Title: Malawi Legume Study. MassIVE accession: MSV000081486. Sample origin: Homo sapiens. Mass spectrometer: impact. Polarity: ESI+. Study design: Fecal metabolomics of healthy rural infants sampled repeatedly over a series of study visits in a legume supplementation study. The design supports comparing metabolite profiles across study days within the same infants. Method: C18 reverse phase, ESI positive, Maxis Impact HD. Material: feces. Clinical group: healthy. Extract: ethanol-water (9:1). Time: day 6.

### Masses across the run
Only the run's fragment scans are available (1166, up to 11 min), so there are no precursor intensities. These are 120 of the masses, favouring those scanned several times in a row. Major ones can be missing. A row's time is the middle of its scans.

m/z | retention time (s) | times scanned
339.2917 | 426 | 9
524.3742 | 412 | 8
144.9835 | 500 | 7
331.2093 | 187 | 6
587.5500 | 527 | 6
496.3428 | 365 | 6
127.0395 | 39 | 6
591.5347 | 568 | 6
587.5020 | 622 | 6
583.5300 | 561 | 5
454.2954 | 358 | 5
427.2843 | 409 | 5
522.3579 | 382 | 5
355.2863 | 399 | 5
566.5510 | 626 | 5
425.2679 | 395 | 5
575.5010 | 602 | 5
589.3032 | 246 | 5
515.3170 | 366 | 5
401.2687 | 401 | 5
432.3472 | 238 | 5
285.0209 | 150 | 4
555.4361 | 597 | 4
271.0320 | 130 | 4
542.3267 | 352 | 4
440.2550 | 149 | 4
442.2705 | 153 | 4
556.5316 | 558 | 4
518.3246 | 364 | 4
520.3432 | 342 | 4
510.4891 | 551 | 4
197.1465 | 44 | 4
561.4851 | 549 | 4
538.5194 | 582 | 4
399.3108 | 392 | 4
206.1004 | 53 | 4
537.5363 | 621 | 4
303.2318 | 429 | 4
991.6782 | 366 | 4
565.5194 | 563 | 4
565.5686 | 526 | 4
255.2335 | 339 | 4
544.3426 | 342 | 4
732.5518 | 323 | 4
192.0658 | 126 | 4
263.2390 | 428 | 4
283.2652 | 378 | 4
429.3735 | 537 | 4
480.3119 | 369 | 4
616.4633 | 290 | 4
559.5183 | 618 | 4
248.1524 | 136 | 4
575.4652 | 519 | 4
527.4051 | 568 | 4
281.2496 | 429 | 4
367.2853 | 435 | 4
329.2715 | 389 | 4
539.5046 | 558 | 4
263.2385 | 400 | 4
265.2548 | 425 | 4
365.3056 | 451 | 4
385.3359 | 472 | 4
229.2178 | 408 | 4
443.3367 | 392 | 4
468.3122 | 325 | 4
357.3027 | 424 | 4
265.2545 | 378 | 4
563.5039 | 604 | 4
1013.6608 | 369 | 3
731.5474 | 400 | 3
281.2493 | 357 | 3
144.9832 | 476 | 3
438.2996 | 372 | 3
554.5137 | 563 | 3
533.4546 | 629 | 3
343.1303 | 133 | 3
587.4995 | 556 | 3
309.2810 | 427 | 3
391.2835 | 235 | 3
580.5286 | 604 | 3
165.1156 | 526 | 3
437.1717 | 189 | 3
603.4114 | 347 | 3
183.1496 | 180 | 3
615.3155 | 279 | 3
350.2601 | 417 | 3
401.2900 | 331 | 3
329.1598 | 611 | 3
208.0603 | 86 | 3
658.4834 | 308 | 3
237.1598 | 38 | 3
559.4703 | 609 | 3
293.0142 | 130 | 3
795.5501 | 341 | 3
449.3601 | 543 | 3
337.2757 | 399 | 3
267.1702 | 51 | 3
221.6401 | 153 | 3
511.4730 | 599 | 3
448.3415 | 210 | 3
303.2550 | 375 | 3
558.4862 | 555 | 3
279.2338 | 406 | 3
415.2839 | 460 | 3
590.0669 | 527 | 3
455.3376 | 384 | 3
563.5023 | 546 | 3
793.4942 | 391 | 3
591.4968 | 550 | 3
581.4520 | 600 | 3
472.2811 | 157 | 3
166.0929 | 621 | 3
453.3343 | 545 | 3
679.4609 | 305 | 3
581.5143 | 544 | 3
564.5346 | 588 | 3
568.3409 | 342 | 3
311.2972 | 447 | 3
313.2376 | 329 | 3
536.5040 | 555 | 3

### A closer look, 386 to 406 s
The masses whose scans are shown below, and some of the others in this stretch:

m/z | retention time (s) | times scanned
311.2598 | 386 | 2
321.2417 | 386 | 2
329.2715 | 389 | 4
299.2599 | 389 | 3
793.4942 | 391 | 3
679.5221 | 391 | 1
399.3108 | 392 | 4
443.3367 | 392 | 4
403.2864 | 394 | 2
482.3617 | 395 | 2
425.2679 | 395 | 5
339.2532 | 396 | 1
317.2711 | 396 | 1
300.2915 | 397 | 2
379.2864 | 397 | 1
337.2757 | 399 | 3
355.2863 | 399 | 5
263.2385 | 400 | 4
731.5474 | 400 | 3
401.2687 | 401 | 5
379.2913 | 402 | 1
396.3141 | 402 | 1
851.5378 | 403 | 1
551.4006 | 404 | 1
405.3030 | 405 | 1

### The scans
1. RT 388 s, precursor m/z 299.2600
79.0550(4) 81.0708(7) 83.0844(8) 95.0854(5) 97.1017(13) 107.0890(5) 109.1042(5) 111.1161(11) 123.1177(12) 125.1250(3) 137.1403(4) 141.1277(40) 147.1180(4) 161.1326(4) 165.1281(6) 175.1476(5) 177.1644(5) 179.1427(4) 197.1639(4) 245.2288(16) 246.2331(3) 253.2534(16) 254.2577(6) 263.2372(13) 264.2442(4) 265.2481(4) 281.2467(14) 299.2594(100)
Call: Ion formula C18H35O3+; adduct and structure open.
Annotated peaks:
299.2594: C18H35O3+ precursor
263.2372: C18H31O+ (2 H2O lost)
253.2534: C17H33O+ (CH2O2 lost)
245.2288: C18H29+ (3 H2O lost)
161.1326: C12H17+
147.1180: C11H15+
141.1277: C9H17O+ (C9H18O2 lost)
123.1177: C9H15+ (C9H20O3 lost)
97.1017: C7H13+
95.0854: C7H11+
81.0708: C6H9+
79.0550: C6H7+
Ranked candidates for C18H34O3 [M+H]+:
FA 18:1+1O, CCCCCCCCC1OC1CCCCCCCC(=O)O, p=23%
10-Oxooctadecanoic acid, CCCCCCCCC(=O)CCCCCCCCC(=O)O, p=5%
not listed, p=72%

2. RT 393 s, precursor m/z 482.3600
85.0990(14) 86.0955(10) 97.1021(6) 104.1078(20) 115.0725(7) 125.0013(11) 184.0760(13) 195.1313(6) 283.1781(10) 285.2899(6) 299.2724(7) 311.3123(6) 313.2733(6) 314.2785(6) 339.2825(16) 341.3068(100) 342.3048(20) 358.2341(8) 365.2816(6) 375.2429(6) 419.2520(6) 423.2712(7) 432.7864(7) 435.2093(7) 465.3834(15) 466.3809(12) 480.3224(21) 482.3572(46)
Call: Tentatively the lipid LPC O-16:0 (C24H52NO6P, [M+H]+). This scan alone may not settle the call.
Annotated peaks:
365.2816: C19H42O4P+ (C5H11NO2 lost)
341.3068: C21H41O3+
125.0013: C2H6O4P+
104.1078: C5H14NO+
97.1021: C7H13+

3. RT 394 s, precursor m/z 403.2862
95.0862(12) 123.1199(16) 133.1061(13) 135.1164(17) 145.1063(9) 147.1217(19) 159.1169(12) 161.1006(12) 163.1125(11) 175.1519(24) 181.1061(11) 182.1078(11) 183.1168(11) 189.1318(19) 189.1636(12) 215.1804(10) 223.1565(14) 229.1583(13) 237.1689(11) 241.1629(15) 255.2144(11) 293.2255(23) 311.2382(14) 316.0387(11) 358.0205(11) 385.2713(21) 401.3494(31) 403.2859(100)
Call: Ion formula probably C25H39O4+.

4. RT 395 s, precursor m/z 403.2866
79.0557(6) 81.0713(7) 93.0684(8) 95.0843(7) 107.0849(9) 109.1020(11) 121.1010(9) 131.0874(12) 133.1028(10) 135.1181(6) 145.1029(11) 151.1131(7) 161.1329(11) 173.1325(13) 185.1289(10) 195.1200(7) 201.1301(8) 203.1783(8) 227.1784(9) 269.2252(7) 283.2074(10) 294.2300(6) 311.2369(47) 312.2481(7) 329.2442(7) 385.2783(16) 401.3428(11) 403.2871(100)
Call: Ion formula C25H39O4+; adduct and structure open.
Annotated peaks:
403.2871: C25H39O4+ precursor
385.2783: C25H37O3+ (H2O lost)
312.2481: C22H32O+•
311.2369: C22H31O+ (C3H8O3 lost)
283.2074: C20H27O+ (C5H12O3 lost)
173.1325: C13H17+
161.1329: C12H17+
151.1131: C10H15O+
145.1029: C11H13+
135.1181: C10H15+
133.1028: C10H13+
121.1010: C9H13+
109.1020: C8H13+
81.0713: C6H9+

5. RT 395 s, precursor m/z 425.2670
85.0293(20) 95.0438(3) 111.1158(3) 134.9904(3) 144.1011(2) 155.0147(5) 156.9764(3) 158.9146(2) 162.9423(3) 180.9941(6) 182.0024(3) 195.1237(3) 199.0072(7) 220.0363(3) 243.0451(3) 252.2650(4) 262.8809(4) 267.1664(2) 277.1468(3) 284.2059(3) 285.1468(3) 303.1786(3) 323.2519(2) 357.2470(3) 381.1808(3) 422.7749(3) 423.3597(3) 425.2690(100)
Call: Ion formula probably C25H38NaO4+. Another ion of the same compound would help confirm this.

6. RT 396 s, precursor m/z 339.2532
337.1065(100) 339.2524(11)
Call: Ion formula probably C20H35O4+. This scan alone may not settle the call. Much of the strong signal is not assigned to this ion.

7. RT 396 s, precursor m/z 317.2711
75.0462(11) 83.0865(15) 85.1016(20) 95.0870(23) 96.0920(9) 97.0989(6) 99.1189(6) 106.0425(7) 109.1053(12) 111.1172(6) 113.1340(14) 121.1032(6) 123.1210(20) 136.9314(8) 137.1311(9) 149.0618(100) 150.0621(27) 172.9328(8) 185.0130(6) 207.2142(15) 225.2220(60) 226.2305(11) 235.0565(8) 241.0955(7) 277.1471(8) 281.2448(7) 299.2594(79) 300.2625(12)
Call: Ion formula C18H37O4+; adduct and structure open.
Annotated peaks:
299.2594: C18H35O3+ (H2O lost)
225.2220: C15H29O+ (C3H8O3 lost)
113.1340: C8H17+
111.1172: C8H15+
95.0870: C7H11+
85.1016: C6H13+
83.0865: C6H11+

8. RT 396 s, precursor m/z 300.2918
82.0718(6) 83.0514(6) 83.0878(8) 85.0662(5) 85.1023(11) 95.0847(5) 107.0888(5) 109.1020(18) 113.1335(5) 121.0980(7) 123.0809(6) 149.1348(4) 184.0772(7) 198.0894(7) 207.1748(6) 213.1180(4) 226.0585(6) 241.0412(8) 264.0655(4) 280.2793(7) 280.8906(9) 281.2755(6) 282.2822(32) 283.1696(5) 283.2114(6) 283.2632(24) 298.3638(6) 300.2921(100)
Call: Tentatively Palmitoylethanolamide, CCCCCCCCCCCCCCCC(=O)NCCO or a related isomer (C18H37NO2, [M+H]+).

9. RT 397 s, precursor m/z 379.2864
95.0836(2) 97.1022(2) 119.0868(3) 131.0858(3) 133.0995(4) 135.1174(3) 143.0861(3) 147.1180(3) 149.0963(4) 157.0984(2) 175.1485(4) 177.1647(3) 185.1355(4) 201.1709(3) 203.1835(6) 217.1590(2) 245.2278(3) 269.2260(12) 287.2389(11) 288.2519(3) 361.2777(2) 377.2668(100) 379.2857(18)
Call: Ion formula C23H39O4+; adduct and structure open. This scan alone may not settle the call.

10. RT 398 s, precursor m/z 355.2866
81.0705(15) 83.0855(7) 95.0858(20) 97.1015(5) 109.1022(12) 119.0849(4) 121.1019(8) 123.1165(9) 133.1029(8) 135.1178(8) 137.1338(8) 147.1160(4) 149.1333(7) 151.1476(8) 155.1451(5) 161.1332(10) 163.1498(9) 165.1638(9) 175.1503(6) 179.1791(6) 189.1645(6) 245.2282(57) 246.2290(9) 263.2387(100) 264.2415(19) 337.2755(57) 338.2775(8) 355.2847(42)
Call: [M+H]+ of MG 18:2, C21H38O4; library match, given at the level the spectrum supports. Double-bond position and branching are not determined. Belongs to monoacylglycerol.
Annotated peaks:
355.2847: C21H39O4+ precursor
337.2755: C21H37O3+ (H2O lost)
263.2387: C18H31O+ (C3H8O3 lost)
245.2282: C18H29+
189.1645: C14H21+
165.1638: C12H21+ (C9H18O4 lost)
163.1498: C12H19+ (C9H20O4 lost)
161.1332: C12H17+
149.1333: C11H17+
137.1338: C10H17+
135.1178: C10H15+
133.1029: C10H13+
121.1019: C9H13+
109.1022: C8H13+
97.1015: C7H13+
95.0858: C7H11+
83.0855: C6H11+
81.0705: C6H9+

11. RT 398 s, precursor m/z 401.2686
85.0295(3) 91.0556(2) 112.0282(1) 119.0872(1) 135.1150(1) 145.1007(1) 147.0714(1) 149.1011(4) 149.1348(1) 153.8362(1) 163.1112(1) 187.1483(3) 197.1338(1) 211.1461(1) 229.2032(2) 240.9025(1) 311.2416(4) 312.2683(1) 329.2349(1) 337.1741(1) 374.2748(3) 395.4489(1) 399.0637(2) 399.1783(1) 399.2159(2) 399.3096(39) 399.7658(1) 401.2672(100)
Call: Ion formula C23H38NaO4+; adduct and structure open. Another ion of the same compound would help confirm this.

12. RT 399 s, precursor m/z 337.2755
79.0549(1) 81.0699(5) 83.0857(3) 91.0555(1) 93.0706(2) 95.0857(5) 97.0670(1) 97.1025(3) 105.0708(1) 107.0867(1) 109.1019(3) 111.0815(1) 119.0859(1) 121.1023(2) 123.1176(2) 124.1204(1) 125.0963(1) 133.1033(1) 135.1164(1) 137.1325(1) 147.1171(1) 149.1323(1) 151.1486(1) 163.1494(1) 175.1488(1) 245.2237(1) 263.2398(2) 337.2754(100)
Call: Appears at about the same time as scan 10, and together they fit one molecule, C21H38O4, as [M+H]+ there and [M+H-H2O]+ here. Tentatively the lipid MG 18:2 (C21H38O4, [M+H-H2O]+).
Annotated peaks:
337.2754: C21H37O3+ precursor
263.2398: C18H31O+ (C3H6O2 lost)
175.1488: C13H19+ (C8H18O3 lost)
163.1494: C12H19+ (C9H18O3 lost)
151.1486: C11H19+ (C10H18O3 lost)
147.1171: C11H15+ (C10H22O3 lost)
137.1325: C10H17+
125.0963: C8H13O+
123.1176: C9H15+
121.1023: C9H13+
119.0859: C9H11+
111.0815: C7H11O+
109.1019: C8H13+
107.0867: C8H11+
105.0708: C8H9+
97.1025: C7H13+
95.0857: C7H11+
93.0706: C7H9+
91.0555: C7H7+
83.0857: C6H11+
81.0699: C6H9+
79.0549: C6H7+

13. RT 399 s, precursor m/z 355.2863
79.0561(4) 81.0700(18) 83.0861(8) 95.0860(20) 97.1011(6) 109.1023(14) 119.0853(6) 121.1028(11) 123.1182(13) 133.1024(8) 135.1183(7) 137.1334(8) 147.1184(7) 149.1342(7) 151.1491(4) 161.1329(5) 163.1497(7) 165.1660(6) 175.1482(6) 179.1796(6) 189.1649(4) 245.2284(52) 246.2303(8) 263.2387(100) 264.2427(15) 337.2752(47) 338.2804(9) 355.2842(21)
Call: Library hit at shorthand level: MG 18:2 | C21H38O4 | [M+H]+. The chain is known only by its carbons and double bonds. Compound class: monoacylglycerol.
Annotated peaks:
355.2842: C21H39O4+ precursor
337.2752: C21H37O3+ (H2O lost)
263.2387: C18H31O+ (C3H8O3 lost)
245.2284: C18H29+
189.1649: C14H21+
179.1796: C13H23+ (C8H16O4 lost)
175.1482: C13H19+
163.1497: C12H19+ (C9H20O4 lost)
161.1329: C12H17+
151.1491: C11H19+
149.1342: C11H17+
147.1184: C11H15+
137.1334: C10H17+
135.1183: C10H15+
133.1024: C10H13+
123.1182: C9H15+
121.1028: C9H13+
119.0853: C9H11+
109.1023: C8H13+
97.1011: C7H13+
95.0860: C7H11+
83.0861: C6H11+
81.0700: C6H9+

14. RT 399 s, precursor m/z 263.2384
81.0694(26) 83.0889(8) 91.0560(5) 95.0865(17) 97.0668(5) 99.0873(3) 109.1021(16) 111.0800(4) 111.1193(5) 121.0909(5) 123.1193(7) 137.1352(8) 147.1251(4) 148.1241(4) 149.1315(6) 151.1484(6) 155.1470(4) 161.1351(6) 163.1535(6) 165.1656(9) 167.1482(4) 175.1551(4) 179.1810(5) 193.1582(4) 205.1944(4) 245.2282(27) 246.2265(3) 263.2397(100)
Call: C18H31O+; most likely C18H30O as [M+H]+. No structure assigned. This scan alone may not settle the call.
Annotated peaks:
263.2397: C18H31O+ precursor
245.2282: C18H29+ (H2O lost)
179.1810: C13H23+ (C5H8O lost)
165.1656: C12H21+ (C6H10O lost)
151.1484: C11H19+ (C7H12O lost)
109.1021: C8H13+ (C10H18O lost)
95.0865: C7H11+ (C11H20O lost)
81.0694: C6H9+ (C12H22O lost)

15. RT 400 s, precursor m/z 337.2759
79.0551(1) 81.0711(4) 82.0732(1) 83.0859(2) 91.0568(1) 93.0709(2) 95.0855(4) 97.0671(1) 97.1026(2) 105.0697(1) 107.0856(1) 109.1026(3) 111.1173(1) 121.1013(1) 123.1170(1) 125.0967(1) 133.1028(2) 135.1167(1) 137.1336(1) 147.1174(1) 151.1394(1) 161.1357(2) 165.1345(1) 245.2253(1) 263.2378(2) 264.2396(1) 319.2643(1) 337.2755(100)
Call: Comes out with scan 10, and the two masses fit one molecule, C21H38O4, as [M+H]+ there and [M+H-H2O]+ here. The ion is then C21H37O3+.
Annotated peaks:
337.2755: C21H37O3+ precursor
319.2643: C21H35O2+ (H2O lost)
263.2378: C18H31O+ (C3H6O2 lost)
147.1174: C11H15+ (C10H22O3 lost)
137.1336: C10H17+
135.1167: C10H15+
133.1028: C10H13+
125.0967: C8H13O+
123.1170: C9H15+
121.1013: C9H13+
111.1173: C8H15+
109.1026: C8H13+
107.0856: C8H11+
105.0697: C8H9+
97.1026: C7H13+
95.0855: C7H11+
93.0709: C7H9+
83.0859: C6H11+
81.0711: C6H9+
79.0551: C6H7+

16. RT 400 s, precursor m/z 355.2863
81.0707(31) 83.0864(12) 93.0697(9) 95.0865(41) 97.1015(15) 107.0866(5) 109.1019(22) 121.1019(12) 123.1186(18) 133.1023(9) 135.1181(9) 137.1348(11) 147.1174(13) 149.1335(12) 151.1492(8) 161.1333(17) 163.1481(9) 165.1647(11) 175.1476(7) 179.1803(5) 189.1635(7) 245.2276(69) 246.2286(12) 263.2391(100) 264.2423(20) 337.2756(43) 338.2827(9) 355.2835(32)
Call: MG 18:2, C21H38O4, [M+H]+ (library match). Double-bond position and branching are not determined. Belongs to monoacylglycerol.
Annotated peaks:
355.2835: C21H39O4+ precursor
337.2756: C21H37O3+ (H2O lost)
263.2391: C18H31O+ (C3H8O3 lost)
245.2276: C18H29+
179.1803: C13H23+ (C8H16O4 lost)
165.1647: C12H21+ (C9H18O4 lost)
163.1481: C12H19+ (C9H20O4 lost)
161.1333: C12H17+
151.1492: C11H19+
149.1335: C11H17+
147.1174: C11H15+
135.1181: C10H15+
133.1023: C10H13+
121.1019: C9H13+
109.1019: C8H13+
107.0866: C8H11+
97.1015: C7H13+
95.0865: C7H11+
93.0697: C7H9+
83.0864: C6H11+
81.0707: C6H9+

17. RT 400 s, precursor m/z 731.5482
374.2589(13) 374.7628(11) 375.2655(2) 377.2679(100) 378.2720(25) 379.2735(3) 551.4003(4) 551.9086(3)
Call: Elutes with scan 10, and the two masses fit one molecule, C21H38O4, as [M+H]+ there and [2M+Na]+ here. That would make the ion C42H76NaO8+.
Annotated peaks:
551.4003: C32H55O7+ (C10H21NaO lost)
377.2679: C21H38NaO4+

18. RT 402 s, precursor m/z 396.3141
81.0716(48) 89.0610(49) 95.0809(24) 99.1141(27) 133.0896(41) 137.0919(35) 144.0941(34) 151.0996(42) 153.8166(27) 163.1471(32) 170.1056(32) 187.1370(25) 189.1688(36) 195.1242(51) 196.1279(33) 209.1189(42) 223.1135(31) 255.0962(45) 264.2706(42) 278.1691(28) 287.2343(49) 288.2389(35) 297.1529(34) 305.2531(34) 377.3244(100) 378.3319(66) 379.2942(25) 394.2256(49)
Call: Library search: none. No confident formula. Mass differences fit C5H8O4 to 264.2706. Low-mass fragments fit 89.0610 C4H9O2+. Commonly read as 89.0610 (polyethylene glycol unit), though other structures fit.

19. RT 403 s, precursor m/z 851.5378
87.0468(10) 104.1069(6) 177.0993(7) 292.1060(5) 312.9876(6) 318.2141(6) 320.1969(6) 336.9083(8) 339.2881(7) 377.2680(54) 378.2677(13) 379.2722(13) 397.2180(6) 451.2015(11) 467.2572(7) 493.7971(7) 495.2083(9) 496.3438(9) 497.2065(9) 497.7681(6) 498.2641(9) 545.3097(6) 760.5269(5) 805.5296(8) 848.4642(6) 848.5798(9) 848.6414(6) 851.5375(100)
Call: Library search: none. No confident formula. Mass differences fit CH2O2 to 805.5296. Low-mass fragments fit 104.1069 C5H14NO+.

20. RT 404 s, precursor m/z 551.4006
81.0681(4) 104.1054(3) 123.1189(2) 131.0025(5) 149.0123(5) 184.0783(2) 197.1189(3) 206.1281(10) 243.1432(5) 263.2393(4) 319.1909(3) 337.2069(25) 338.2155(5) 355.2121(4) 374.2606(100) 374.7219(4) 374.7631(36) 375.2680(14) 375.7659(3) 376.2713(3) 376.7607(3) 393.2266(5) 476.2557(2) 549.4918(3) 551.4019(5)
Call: Ion formula probably C31H56N2O4P+. Another ion of the same compound would help confirm this.
Annotated peaks:
551.4019: C31H56N2O4P+ precursor
149.0123: C3H6N2O3P+

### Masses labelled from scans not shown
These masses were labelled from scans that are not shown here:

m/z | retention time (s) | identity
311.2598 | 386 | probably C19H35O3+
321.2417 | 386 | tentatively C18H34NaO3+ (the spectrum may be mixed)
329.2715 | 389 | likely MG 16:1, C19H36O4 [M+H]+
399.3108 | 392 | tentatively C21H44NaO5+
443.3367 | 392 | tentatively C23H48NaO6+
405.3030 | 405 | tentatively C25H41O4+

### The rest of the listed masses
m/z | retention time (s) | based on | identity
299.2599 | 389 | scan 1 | C18H35O3+
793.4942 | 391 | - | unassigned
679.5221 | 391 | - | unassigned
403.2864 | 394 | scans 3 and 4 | tentatively C25H39O4+
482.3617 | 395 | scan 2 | tentatively LPC O-16:0, C24H52NO6P [M+H]+
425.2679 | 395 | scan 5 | tentatively C25H38NaO4+
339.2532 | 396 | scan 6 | tentatively C20H35O4+ (the spectrum may be mixed)
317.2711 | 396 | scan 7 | C18H37O4+
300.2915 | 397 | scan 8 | tentatively Palmitoylethanolamide or an isomer, C18H37NO2 [M+H]+
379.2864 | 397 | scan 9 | probably C23H39O4+
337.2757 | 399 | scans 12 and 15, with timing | probably [M+H-H2O]+ of the molecule that gives 355.2863 (putatively MG 18:2)
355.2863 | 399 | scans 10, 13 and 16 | putatively MG 18:2, C21H38O4 [M+H]+
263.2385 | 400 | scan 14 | probably C18H30O [M+H]+
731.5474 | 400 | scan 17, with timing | probably [2M+Na]+ of the molecule that gives 355.2863 (putatively MG 18:2)
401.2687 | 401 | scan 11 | probably C23H38NaO4+
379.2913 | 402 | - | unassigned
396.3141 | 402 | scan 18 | unassigned
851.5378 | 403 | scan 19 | unassigned
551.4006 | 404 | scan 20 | tentatively C31H56N2O4P+

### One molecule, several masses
- At 399 s, 3 masses probably come from one molecule, putatively MG 18:2 (C21H38O4): 355.2863 [M+H]+, 337.2757 [M+H-H2O]+ and 731.5474 [2M+Na]+.